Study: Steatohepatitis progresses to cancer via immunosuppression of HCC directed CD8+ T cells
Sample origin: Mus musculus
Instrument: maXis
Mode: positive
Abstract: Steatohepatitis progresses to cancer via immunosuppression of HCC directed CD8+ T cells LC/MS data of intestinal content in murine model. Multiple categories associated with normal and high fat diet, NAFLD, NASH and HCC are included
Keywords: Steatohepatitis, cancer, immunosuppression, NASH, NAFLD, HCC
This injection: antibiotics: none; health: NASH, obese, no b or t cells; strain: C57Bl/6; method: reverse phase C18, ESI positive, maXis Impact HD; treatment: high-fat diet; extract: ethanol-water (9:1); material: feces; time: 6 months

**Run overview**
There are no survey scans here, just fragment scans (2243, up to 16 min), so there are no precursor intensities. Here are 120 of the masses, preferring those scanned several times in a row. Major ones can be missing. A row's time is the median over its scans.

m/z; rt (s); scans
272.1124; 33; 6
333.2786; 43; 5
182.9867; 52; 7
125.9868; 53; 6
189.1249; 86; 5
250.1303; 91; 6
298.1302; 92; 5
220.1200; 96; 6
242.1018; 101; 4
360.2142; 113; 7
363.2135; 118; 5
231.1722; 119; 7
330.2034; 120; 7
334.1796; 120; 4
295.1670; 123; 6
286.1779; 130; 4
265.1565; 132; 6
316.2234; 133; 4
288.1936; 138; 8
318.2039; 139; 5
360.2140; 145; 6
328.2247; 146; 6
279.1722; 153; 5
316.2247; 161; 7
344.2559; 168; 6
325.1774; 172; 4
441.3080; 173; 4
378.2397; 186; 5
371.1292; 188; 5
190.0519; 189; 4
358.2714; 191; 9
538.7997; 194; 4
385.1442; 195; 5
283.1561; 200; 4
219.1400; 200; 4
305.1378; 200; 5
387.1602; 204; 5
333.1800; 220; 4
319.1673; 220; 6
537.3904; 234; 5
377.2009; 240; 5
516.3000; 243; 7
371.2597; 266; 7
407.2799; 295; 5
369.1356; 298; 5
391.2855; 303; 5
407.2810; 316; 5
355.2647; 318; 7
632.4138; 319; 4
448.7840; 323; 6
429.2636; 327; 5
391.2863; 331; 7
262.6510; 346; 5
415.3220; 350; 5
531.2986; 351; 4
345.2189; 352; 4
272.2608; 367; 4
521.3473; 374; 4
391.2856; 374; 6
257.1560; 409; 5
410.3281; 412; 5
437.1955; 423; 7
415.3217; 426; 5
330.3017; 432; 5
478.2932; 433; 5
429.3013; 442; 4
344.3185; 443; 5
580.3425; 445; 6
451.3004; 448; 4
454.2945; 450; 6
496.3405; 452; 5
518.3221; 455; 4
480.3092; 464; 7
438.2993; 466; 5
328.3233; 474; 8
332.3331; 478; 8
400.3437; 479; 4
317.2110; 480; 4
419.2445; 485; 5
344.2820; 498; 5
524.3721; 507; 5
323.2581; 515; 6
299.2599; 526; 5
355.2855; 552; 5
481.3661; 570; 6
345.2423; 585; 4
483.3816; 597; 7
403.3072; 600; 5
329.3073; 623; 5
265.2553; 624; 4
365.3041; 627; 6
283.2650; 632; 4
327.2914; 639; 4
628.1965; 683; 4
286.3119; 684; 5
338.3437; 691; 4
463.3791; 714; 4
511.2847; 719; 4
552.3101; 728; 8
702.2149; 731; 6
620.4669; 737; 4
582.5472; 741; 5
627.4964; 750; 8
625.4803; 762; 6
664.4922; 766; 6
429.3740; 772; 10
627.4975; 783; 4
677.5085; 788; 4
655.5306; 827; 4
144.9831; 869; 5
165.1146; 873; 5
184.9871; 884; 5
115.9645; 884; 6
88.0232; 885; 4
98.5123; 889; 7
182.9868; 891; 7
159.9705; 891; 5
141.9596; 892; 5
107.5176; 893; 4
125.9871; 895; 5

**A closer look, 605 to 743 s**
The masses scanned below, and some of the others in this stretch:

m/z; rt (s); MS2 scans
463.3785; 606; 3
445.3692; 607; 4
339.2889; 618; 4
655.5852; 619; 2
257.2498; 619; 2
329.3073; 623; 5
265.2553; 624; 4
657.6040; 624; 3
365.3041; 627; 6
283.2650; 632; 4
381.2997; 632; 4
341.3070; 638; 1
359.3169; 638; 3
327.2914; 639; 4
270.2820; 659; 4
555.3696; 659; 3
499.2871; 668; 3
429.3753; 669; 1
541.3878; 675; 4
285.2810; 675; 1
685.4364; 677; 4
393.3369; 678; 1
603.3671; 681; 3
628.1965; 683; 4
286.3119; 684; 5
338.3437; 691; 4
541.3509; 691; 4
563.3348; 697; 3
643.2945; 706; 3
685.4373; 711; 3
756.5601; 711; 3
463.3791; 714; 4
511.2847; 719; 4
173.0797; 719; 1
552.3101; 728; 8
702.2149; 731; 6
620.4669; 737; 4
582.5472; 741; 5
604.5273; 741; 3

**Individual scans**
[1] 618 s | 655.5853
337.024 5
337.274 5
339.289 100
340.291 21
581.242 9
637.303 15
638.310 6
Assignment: Ion formula C38H80NaO6+; adduct and structure open.

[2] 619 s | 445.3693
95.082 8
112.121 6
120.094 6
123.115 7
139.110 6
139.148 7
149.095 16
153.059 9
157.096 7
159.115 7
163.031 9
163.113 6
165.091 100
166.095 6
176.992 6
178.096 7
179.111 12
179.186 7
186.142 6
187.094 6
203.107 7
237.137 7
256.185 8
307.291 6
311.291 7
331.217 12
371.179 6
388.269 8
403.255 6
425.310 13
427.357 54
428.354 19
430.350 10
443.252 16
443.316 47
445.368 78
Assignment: Tentative composition C29H49O3+.
Peaks:
- 445.368 precursor
- 427.357 C29H47O2+ (loss of H2O)
- 203.107 C13H15O2+
- 165.091 C10H13O2+
- 163.113 C11H15O+
- 149.095 C10H13O+
- 139.148 C10H19+
- 139.110 C9H15O+
- 123.115 C9H15+

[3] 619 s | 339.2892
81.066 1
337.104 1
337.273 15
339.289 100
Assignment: Tentative composition C21H39O3+.

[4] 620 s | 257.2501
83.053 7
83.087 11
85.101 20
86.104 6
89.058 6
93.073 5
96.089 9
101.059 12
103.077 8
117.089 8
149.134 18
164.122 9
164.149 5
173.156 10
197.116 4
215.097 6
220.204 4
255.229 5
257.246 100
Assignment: Ion formula C16H33O2+; adduct and structure open. This scan alone may not settle the call.

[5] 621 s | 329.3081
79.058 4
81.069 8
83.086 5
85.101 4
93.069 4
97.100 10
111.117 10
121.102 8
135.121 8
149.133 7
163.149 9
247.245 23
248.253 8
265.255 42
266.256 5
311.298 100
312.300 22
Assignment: Likely formula C20H40O3 ([M+H]+, ion C20H41O3+). Class: Fatty Acyls.
Peaks:
- 311.298 C20H39O2+ (loss of H2O)
- 265.255 C18H33O+
- 163.149 C12H19+
- 149.133 C11H17+
- 121.102 C9H13+
- 111.117 C8H15+
- 97.100 C7H13+
- 93.069 C7H9+
- 85.101 C6H13+
- 83.086 C6H11+
- 81.069 C6H9+
Structure candidates for C20H40O3 [M+H]+, most likely first:
- ethyl 12-hydroxyoctadecanoate, CCCCCCC(O)CCCCCCCCCCC(=O)OCC, p=0.09
- ethyl 10-hydroxyoctadecanoate, CCCCCCCCC(O)CCCCCCCCC(=O)OCC, p=0.07
- ethyl 9-hydroxyoctadecanoate, CCCCCCCCCC(O)CCCCCCCC(=O)OCC, p=0.06
- something else, p=0.78

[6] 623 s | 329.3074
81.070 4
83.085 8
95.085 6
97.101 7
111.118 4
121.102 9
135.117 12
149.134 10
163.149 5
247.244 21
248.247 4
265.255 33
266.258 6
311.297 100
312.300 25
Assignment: Likely formula C20H40O3 ([M+H]+, ion C20H41O3+).
Peaks:
- 311.297 C20H39O2+ (loss of H2O)
- 265.255 C18H33O+
- 247.244 C18H31+
- 163.149 C12H19+
- 135.117 C10H15+
- 121.102 C9H13+
- 111.118 C8H15+
- 97.101 C7H13+
- 95.085 C7H11+
- 83.085 C6H11+
- 81.070 C6H9+
Structure candidates for C20H40O3 [M+H]+, most likely first:
- ethyl 12-hydroxyoctadecanoate, CCCCCCC(O)CCCCCCCCCCC(=O)OCC, p=0.09
- ethyl 10-hydroxyoctadecanoate, CCCCCCCCC(O)CCCCCCCCC(=O)OCC, p=0.07
- ethyl 9-hydroxyoctadecanoate, CCCCCCCCCC(O)CCCCCCCC(=O)OCC, p=0.06
- something else, p=0.78

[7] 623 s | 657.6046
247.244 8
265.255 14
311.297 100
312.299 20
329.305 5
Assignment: Comes out with scan 5, and the two masses fit one molecule, C20H40O3, as [M+H]+ there and [2M+H]+ here. So this ion is probably C40H81O6+.
Peaks:
- 329.305 C20H41O3+
- 311.297 C20H39O2+
- 265.255 C18H33O+
- 247.244 C18H31+

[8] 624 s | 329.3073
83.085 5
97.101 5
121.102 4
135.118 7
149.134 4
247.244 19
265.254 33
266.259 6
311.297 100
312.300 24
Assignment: Likely formula C20H40O3 ([M+H]+, ion C20H41O3+).
Peaks:
- 311.297 C20H39O2+ (loss of H2O)
- 265.254 C18H33O+
- 247.244 C18H31+
- 149.134 C11H17+
- 135.118 C10H15+
- 121.102 C9H13+
- 97.101 C7H13+
- 83.085 C6H11+
Structure candidates for C20H40O3 [M+H]+, most likely first:
- ethyl 12-hydroxyoctadecanoate, CCCCCCC(O)CCCCCCCCCCC(=O)OCC, p=0.09
- ethyl 10-hydroxyoctadecanoate, CCCCCCCCC(O)CCCCCCCCC(=O)OCC, p=0.07
- ethyl 9-hydroxyoctadecanoate, CCCCCCCCCC(O)CCCCCCCC(=O)OCC, p=0.06
- something else, p=0.78

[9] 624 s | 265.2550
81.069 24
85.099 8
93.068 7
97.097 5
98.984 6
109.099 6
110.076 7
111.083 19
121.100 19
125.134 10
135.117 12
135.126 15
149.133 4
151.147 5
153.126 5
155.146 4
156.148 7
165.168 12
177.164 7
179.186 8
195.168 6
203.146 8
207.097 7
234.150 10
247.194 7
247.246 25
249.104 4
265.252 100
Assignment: Tentative composition C18H33O+.

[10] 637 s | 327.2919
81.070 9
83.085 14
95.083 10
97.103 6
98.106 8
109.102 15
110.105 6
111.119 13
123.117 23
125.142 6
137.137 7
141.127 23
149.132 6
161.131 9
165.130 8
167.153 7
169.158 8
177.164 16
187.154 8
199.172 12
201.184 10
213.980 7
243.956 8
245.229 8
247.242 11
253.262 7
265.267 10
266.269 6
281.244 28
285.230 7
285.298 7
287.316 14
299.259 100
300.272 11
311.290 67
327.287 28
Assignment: Likely formula C20H38O3 ([M+H]+, ion C20H39O3+). This scan alone may not settle the call.
Peaks:
- 327.287 precursor
- 299.259 C18H35O3+ (loss of C2H4)
- 247.242 C18H31+
- 201.184 C12H25O2+ (loss of C8H14O)
- 177.164 C13H21+
- 169.158 C11H21O+ (loss of C9H18O2)
- 161.131 C12H17+
- 149.132 C11H17+
- 141.127 C9H17O+ (loss of C11H22O2)
- 123.117 C9H15+
- 109.102 C8H13+
- 83.085 C6H11+
- 81.070 C6H9+

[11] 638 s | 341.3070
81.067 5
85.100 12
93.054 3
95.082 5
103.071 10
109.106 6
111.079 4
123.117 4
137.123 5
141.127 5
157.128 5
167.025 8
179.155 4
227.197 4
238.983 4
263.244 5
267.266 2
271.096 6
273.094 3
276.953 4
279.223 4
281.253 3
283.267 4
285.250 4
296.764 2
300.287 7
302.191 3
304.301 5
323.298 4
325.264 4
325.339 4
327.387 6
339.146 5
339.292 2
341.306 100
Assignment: Tentative composition C21H41O3+.

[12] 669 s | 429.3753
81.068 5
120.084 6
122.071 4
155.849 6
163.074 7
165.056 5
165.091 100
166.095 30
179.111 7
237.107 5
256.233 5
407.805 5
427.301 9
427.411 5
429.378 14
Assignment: Ion formula C29H49O2+; adduct and structure open. This scan alone may not settle the call.
Peaks:
- 165.091 C10H13O2+
- 163.074 C10H11O2+
- 81.068 C6H9+

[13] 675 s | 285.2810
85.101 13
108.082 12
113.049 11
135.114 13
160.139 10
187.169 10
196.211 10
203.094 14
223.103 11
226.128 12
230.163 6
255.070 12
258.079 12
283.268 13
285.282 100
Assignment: Ion formula C18H37O2+; adduct and structure open. This scan alone may not settle the call.

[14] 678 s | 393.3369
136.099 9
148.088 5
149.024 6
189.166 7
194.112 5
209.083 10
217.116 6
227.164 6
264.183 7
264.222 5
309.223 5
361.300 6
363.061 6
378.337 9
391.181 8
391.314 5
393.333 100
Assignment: Tentative composition C25H45O3+. This ion alone may not settle the call.

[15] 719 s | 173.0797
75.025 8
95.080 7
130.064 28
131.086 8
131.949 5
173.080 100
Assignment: Ranked ion formulas (unconfirmed): C8H13O4+ 0.09.

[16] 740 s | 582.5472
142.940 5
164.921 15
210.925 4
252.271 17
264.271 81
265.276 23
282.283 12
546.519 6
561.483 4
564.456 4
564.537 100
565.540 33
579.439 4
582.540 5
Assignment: Likely formula C36H71NO4 ([M+H]+, ion C36H72NO4+).
Peaks:
- 582.540 precursor
- 564.537 C36H70NO3+ (loss of H2O)
- 546.519 C36H68NO2+ (loss of 2 H2O)
- 264.271 C18H34N+
- 252.271 C17H34N+

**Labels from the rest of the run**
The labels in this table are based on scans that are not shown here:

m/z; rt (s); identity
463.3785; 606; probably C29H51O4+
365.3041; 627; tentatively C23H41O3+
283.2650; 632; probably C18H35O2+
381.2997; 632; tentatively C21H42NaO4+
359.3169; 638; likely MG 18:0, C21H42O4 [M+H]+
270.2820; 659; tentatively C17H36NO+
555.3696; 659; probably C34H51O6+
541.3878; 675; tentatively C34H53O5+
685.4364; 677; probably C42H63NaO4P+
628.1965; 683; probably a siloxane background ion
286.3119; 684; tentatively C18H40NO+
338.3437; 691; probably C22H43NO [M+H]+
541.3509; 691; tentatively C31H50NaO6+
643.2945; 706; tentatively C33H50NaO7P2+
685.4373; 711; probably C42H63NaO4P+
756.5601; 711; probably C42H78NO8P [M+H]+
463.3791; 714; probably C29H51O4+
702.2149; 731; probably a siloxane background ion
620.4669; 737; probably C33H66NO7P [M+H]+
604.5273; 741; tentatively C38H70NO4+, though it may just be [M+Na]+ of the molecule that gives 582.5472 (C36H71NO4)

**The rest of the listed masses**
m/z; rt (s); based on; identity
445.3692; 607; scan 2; tentatively C29H49O3+
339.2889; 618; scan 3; tentatively C21H39O3+
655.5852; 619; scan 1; C38H80NaO6+
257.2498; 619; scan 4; probably C16H33O2+
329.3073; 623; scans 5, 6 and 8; probably C20H40O3 [M+H]+
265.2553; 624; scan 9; tentatively C18H33O+
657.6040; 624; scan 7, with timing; probably [2M+H]+ of the molecule that gives 329.3073 (C20H40O3)
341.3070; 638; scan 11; tentatively C21H41O3+
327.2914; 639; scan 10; probably C20H38O3 [M+H]+
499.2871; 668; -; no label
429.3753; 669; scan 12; probably C29H49O2+
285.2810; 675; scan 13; probably C18H37O2+
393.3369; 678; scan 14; tentatively C25H45O3+
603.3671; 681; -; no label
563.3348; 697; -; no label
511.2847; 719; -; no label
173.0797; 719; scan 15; no label
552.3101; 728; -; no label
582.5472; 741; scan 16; probably C36H71NO4 [M+H]+

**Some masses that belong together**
- At 623 s, 2 masses probably come from one molecule, C20H40O3: 329.3073 [M+H]+ and 657.6040 [2M+H]+.